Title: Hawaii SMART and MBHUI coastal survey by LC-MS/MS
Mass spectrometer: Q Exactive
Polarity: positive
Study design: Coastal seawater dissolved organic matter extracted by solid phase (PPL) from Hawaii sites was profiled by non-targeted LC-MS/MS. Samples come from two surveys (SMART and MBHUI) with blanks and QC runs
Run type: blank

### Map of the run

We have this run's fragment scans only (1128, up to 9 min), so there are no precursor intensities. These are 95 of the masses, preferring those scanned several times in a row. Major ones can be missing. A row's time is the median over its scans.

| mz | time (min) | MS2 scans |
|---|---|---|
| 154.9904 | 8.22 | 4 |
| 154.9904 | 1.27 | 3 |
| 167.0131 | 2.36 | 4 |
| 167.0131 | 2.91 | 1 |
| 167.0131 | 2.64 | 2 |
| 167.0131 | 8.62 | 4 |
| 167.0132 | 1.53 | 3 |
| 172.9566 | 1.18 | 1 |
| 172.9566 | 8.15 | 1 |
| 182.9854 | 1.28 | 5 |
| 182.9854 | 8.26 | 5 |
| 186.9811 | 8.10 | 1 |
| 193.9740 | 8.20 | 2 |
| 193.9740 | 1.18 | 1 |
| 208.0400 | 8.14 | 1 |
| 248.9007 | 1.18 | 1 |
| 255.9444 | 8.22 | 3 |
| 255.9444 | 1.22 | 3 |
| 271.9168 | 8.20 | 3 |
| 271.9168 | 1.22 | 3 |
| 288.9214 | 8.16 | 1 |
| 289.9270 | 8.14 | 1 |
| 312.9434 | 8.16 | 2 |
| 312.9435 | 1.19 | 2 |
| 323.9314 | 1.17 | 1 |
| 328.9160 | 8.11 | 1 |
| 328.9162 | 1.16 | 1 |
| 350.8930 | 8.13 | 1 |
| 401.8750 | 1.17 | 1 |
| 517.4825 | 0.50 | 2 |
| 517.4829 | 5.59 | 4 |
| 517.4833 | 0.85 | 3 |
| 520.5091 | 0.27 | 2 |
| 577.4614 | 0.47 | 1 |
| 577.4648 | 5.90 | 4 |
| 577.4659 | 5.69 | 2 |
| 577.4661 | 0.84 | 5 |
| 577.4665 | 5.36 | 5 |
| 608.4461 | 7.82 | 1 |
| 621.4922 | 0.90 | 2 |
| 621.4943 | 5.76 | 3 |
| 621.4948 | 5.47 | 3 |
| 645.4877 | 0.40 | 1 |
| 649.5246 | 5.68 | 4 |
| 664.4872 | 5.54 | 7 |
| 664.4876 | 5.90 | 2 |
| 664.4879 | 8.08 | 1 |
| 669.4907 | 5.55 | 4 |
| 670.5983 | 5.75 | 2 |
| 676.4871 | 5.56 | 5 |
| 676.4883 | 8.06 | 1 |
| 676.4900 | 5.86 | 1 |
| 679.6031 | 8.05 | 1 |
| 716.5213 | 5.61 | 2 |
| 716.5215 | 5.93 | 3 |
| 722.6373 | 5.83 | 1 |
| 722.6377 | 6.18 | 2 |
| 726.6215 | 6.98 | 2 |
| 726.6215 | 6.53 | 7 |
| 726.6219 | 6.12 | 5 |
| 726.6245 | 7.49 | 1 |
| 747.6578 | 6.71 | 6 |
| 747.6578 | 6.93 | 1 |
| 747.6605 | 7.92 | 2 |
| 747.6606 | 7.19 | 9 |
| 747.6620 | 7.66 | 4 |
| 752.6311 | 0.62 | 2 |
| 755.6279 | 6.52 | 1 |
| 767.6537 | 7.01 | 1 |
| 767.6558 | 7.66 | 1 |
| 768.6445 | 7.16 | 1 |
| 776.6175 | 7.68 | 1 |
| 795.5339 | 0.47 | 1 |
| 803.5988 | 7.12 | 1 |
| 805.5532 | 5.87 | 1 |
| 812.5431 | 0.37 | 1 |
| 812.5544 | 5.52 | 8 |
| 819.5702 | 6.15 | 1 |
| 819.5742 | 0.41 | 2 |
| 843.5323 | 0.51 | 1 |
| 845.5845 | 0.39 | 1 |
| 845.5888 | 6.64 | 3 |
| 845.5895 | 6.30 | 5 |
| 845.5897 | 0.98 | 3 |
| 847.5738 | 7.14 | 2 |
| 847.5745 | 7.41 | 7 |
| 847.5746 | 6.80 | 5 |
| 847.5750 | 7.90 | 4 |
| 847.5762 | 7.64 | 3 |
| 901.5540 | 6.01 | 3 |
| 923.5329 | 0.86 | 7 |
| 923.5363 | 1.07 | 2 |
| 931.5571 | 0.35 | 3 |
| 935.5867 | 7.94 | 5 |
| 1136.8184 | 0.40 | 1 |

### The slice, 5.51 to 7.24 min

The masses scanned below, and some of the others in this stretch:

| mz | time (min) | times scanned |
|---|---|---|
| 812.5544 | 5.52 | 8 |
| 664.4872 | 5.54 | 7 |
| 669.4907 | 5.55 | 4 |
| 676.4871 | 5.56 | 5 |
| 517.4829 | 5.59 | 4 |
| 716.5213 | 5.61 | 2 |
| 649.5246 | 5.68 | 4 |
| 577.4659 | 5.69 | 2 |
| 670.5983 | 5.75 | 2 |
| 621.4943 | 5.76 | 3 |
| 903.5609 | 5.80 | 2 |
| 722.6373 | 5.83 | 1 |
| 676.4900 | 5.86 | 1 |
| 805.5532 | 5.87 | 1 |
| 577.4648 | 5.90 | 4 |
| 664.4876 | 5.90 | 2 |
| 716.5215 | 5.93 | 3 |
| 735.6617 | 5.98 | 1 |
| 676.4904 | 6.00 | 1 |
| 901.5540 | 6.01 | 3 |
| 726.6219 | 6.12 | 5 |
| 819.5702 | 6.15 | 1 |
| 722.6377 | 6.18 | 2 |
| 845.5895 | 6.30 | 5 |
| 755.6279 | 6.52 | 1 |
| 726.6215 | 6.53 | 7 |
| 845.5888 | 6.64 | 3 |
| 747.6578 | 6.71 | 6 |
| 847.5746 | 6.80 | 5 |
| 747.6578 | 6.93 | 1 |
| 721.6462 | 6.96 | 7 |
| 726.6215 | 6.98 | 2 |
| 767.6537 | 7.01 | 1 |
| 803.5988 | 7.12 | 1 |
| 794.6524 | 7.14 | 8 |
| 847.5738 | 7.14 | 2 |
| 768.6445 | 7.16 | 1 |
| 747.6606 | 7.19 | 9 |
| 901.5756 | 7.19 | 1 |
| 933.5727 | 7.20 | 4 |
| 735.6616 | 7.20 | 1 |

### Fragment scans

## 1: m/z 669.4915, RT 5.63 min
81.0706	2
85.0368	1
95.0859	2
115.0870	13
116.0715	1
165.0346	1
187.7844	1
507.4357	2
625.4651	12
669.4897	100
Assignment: Fragments with one fitting formula: 115.0870 C5H11N2O+, 95.0859 C7H11+, 81.0706 C6H9+.

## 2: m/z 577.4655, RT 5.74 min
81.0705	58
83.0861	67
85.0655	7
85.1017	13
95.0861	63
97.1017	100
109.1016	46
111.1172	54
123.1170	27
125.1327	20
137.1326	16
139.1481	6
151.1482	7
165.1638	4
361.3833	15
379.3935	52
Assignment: Tentatively CC(O)CCCCCCCCCCCCCCCCCCCCCC(O)CCOC1OC(CO)C(O)C(O)C1O or a related isomer (C32H64O8, [M+H]+).
Peak assignments: m/z 81.0705 C6H9+; m/z 83.0861 C6H11+; m/z 85.0655 C5H9O+; m/z 85.1017 C6H13+; m/z 95.0861 C7H11+; m/z 97.1017 C7H13+; m/z 109.1016 C8H13+; m/z 111.1172 C8H15+; m/z 123.1170 C9H15+; m/z 125.1327 C9H17+; m/z 137.1326 C10H17+; m/z 139.1481 C10H19+; m/z 151.1482 C11H19+; m/z 165.1638 C12H21+; m/z 379.3935 C26H51O+

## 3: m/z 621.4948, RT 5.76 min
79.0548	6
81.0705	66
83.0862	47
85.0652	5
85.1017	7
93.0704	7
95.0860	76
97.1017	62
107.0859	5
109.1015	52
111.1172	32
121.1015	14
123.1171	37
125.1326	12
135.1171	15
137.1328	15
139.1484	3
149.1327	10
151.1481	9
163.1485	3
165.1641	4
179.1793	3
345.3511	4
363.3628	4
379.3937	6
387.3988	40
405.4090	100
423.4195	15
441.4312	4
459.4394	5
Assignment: Composition C34H69O9+; not identified further. Class: Fatty Acyls.
Peak assignments: m/z 79.0548 C6H7+; m/z 81.0705 C6H9+; m/z 83.0862 C6H11+; m/z 85.0652 C5H9O+; m/z 85.1017 C6H13+; m/z 93.0704 C7H9+; m/z 95.0860 C7H11+; m/z 97.1017 C7H13+; m/z 107.0859 C8H11+; m/z 109.1015 C8H13+; m/z 111.1172 C8H15+; m/z 121.1015 C9H13+; m/z 123.1171 C9H15+; m/z 125.1326 C9H17+; m/z 135.1171 C10H15+; m/z 137.1328 C10H17+; m/z 149.1327 C11H17+; m/z 151.1481 C11H19+; m/z 379.3937 C26H51O+; m/z 423.4195 C28H55O2+

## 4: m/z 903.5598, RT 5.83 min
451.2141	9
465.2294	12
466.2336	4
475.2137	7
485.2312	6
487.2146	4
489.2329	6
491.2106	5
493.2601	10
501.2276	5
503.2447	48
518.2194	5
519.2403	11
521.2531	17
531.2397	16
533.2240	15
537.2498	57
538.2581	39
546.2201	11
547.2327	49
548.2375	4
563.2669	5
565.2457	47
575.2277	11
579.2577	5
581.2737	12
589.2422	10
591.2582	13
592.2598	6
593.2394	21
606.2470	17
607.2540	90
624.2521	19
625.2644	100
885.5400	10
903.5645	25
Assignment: Likely formula C55H74N4O7 ([M+H]+, ion C55H75N4O7+).
Possible structures for C55H74N4O7 [M+H]+ (probability): C=Cc1c(C)c2cc3nc(c4c5nc(cc6[nH]c(cc1[nH]2)c(C)c6CC)C(C)=C5C(=O)OC4(O)C(=O)OC)C(CCC(=O)OCC=C(C)CCCC(C)CCCC(C)CCCC(C)C)C3C: 36%; other: 64%
Peak assignments: m/z 451.2141 C28H27N4O2+; m/z 487.2146 C31H27N4O2+; m/z 489.2329 C36H29N2+; m/z 518.2194 C30H32NO7+; m/z 537.2498 C32H33N4O4+; m/z 547.2327 C30H33N3O7+•; m/z 563.2669 C34H35N4O4+; m/z 565.2457 C33H33N4O5+; m/z 593.2394 C34H33N4O6+; m/z 606.2470 C35H34N4O6+•; m/z 607.2540 C35H35N4O6+; m/z 903.5645 C55H75N4O7+ precursor

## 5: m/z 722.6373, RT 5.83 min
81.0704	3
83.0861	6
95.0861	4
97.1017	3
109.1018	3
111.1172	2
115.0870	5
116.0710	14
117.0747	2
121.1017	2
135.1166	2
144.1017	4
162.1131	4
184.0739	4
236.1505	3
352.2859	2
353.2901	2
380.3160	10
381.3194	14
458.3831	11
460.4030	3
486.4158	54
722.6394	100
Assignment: Fragments with one fitting formula: 162.1131 C7H16NO3+, 116.0710 C5H10NO2+, 115.0870 C5H11N2O+, 109.1018 C8H13+, 97.1017 C7H13+, 95.0861 C7H11+, 83.0861 C6H11+, 81.0704 C6H9+.

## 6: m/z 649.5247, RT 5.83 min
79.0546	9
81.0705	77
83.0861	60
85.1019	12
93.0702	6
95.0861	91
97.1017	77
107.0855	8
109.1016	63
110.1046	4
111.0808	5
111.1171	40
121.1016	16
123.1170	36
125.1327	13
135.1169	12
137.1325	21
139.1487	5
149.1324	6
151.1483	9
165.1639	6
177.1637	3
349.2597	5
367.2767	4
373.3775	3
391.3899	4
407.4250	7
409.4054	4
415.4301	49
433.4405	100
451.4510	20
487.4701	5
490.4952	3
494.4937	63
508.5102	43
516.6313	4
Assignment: Composition C36H73O9+; not identified further. Class: Fatty Acyls.
Peak assignments: m/z 79.0546 C6H7+; m/z 81.0705 C6H9+; m/z 83.0861 C6H11+; m/z 85.1019 C6H13+; m/z 93.0702 C7H9+; m/z 95.0861 C7H11+; m/z 97.1017 C7H13+; m/z 107.0855 C8H11+; m/z 109.1016 C8H13+; m/z 111.0808 C7H11O+; m/z 111.1171 C8H15+; m/z 121.1016 C9H13+; m/z 123.1170 C9H15+; m/z 125.1327 C9H17+; m/z 135.1169 C10H15+; m/z 137.1325 C10H17+; m/z 139.1487 C10H19+; m/z 149.1324 C11H17+; m/z 151.1483 C11H19+; m/z 165.1639 C12H21+; m/z 349.2597 C18H37O6+; m/z 407.4250 C28H55O+; m/z 409.4054 C27H53O2+; m/z 451.4510 C30H59O2+

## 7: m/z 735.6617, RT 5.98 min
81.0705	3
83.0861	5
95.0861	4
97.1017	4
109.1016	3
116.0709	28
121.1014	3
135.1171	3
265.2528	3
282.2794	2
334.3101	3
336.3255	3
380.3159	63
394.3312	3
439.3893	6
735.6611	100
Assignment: Fragments with one fitting formula: 116.0709 C5H10NO2+, 97.1017 C7H13+, 95.0861 C7H11+, 83.0861 C6H11+, 81.0705 C6H9+. Candidate ion formulas, none certain: C45H87N2O5+, score 0.39.

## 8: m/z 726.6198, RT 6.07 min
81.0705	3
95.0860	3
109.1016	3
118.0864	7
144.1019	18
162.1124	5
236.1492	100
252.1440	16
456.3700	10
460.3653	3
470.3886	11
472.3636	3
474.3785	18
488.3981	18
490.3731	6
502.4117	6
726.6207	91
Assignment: Fragments with one fitting formula: 162.1124 C7H16NO3+, 144.1019 C7H14NO2+, 118.0864 C5H12NO2+.

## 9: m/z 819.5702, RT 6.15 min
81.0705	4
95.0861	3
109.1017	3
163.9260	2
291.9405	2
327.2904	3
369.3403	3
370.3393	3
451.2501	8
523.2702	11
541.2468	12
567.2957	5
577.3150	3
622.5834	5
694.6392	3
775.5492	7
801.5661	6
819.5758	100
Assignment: Fragments with one fitting formula: 109.1017 C8H13+, 95.0861 C7H11+, 81.0705 C6H9+.

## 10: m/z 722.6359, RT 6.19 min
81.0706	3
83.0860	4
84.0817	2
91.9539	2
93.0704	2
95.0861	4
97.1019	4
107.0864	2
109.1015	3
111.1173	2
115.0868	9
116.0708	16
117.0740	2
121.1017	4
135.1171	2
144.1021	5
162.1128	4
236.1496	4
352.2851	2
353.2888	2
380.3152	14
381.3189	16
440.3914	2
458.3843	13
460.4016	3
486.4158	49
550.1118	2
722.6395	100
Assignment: Fragments with one fitting formula: 162.1128 C7H16NO3+, 144.1021 C7H14NO2+, 121.1017 C9H13+, 116.0708 C5H10NO2+, 115.0868 C5H11N2O+, 109.1015 C8H13+, 97.1019 C7H13+, 95.0861 C7H11+, 83.0860 C6H11+, 81.0706 C6H9+.

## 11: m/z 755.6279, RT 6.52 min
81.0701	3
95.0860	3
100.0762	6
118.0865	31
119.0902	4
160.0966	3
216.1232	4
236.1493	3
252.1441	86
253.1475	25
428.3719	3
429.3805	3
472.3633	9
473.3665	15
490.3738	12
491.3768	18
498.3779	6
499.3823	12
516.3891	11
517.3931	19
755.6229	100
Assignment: Fragments with one fitting formula: 118.0865 C5H12NO2+, 100.0762 C5H10NO+.

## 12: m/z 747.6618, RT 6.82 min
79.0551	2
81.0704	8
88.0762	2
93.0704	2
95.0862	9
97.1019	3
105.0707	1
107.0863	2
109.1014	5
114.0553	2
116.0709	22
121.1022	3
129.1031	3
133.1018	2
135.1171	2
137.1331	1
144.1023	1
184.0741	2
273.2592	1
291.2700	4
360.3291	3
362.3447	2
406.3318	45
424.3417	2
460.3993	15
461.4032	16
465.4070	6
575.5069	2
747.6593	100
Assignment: Fragments with one fitting formula: 116.0709 C5H10NO2+, 109.1014 C8H13+, 97.1019 C7H13+, 95.0862 C7H11+, 93.0704 C7H9+, 81.0704 C6H9+.

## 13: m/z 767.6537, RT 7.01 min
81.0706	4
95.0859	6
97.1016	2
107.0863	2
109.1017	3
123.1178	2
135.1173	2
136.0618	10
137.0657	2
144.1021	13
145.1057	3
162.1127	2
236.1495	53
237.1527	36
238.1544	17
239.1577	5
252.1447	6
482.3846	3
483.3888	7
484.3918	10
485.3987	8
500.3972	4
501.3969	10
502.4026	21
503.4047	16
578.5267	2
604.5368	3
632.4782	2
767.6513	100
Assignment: Best ion formula, uncertain: C45H87N2O7+. This ion alone may not settle the call.

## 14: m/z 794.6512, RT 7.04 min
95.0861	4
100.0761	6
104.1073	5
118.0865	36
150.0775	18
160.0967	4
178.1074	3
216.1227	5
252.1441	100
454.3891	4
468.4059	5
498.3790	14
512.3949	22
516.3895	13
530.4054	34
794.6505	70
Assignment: Best ion formula, uncertain: C47H88NO8+.
Peak assignments: m/z 95.0861 C7H11+; m/z 100.0761 C5H10NO+; m/z 104.1073 C5H14NO+; m/z 118.0865 C5H12NO2+; m/z 160.0967 C7H14NO3+; m/z 216.1227 C10H18NO4+; m/z 252.1441 C10H22NO6+; m/z 454.3891 C27H52NO4+; m/z 468.4059 C28H54NO4+; m/z 498.3790 C28H52NO6+; m/z 512.3949 C29H54NO6+; m/z 516.3895 C28H54NO7+; m/z 530.4054 C29H56NO7+; m/z 794.6505 C47H88NO8+ precursor

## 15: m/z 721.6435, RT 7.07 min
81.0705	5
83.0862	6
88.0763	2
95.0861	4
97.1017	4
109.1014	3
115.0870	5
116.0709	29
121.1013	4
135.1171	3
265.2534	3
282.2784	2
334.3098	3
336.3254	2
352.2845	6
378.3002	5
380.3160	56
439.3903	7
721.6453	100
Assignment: Fragments with one fitting formula: 135.1171 C10H15+, 121.1013 C9H13+, 116.0709 C5H10NO2+, 115.0870 C5H11N2O+, 109.1014 C8H13+, 97.1017 C7H13+, 95.0861 C7H11+, 83.0862 C6H11+, 81.0705 C6H9+. Candidate ion formulas, none certain: C44H85N2O5+, score 0.21.

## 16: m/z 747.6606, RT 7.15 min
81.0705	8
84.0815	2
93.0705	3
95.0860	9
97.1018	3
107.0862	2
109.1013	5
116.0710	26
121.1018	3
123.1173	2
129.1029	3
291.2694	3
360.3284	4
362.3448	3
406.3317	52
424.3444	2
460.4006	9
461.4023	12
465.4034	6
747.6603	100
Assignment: Candidate ion formulas, none certain: C46H87N2O5+, score 0.72. If C46H87N2O5+: fragment formulas: 460.4006 C26H54NO5+, 406.3317 C25H44NO3+, 291.2694 C20H35O+, 129.1029 C6H13N2O+, 123.1173 C9H15+, 121.1018 C9H13+, 116.0710 C5H10NO2+, 109.1013 C8H13+, 107.0862 C8H11+, 97.1018 C7H13+, 95.0860 C7H11+, 93.0705 C7H9+, 84.0815 C5H10N+, 81.0705 C6H9+.

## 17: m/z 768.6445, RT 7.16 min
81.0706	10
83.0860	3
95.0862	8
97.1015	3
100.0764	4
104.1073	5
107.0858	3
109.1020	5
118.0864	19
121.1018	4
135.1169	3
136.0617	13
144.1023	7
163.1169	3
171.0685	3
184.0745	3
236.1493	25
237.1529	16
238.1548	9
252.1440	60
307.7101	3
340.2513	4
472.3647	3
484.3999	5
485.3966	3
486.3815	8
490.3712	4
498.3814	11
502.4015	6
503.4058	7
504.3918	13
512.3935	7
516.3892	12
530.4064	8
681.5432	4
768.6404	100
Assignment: Fragments with one fitting formula: 144.1023 C7H14NO2+, 136.0617 C5H6N5+, 135.1169 C10H15+, 121.1018 C9H13+, 118.0864 C5H12NO2+, 104.1073 C5H14NO+, 100.0764 C5H10NO+, 97.1015 C7H13+, 95.0862 C7H11+, 83.0860 C6H11+, 81.0706 C6H9+.

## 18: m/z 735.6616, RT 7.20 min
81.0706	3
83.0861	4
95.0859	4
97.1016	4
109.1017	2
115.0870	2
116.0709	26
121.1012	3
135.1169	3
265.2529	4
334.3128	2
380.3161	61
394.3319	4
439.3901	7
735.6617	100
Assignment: Fragments with one fitting formula: 135.1169 C10H15+, 121.1012 C9H13+, 116.0709 C5H10NO2+, 97.1016 C7H13+, 95.0859 C7H11+, 83.0861 C6H11+, 81.0706 C6H9+. Candidate ion formulas, none certain: C45H87N2O5+, score 0.46.

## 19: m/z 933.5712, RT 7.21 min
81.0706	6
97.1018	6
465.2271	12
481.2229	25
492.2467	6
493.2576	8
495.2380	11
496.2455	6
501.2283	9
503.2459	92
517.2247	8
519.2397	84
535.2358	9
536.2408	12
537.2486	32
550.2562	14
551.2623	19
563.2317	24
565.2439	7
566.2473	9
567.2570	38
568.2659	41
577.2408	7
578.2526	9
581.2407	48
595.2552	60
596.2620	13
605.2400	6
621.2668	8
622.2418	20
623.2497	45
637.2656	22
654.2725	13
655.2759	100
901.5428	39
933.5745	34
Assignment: Fragments with one fitting formula: 97.1018 C7H13+, 81.0706 C6H9+.

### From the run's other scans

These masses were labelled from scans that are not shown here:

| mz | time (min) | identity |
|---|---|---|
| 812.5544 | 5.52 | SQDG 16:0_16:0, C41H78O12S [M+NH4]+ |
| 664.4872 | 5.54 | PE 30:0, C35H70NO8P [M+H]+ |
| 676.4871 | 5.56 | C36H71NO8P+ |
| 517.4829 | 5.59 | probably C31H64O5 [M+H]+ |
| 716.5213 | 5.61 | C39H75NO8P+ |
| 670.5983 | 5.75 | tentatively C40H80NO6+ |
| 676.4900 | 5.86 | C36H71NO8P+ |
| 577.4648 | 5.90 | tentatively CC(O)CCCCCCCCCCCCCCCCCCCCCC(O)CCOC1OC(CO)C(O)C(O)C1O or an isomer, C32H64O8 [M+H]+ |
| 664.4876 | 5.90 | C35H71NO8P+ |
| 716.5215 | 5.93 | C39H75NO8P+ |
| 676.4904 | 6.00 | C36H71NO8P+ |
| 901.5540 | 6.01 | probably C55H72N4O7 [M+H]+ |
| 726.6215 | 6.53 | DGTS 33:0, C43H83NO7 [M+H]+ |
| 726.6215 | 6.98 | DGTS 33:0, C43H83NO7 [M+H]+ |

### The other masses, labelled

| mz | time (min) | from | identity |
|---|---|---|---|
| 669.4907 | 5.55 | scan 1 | unassigned |
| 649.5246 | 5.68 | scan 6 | C36H73O9+ |
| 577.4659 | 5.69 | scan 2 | tentatively CC(O)CCCCCCCCCCCCCCCCCCCCCC(O)CCOC1OC(CO)C(O)C(O)C1O or an isomer, C32H64O8 [M+H]+ |
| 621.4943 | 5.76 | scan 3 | C34H69O9+ |
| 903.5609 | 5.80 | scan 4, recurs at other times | probably C55H74N4O7 [M+H]+ (perhaps background, or a peak's tail) |
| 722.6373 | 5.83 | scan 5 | unassigned |
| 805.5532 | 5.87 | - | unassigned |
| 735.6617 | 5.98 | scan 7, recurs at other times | unassigned (perhaps background, or a peak's tail) |
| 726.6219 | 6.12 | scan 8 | unassigned |
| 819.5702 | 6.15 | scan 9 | unassigned |
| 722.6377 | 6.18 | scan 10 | unassigned |
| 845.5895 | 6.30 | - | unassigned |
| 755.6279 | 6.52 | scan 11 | unassigned |
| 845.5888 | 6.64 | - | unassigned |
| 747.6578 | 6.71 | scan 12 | unassigned |
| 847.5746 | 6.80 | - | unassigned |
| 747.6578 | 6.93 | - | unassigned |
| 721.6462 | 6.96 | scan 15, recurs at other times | unassigned (perhaps background, or a peak's tail) |
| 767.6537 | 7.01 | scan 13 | tentatively C45H87N2O7+ |
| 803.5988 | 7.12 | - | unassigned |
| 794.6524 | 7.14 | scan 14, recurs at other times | tentatively C47H88NO8+ (perhaps background, or a peak's tail) |
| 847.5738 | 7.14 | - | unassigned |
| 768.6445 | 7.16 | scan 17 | unassigned |
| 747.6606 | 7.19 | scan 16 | unassigned |
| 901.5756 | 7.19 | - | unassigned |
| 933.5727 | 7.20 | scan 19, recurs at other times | unassigned (perhaps background, or a peak's tail) |
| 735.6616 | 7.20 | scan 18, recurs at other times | unassigned (perhaps background, or a peak's tail) |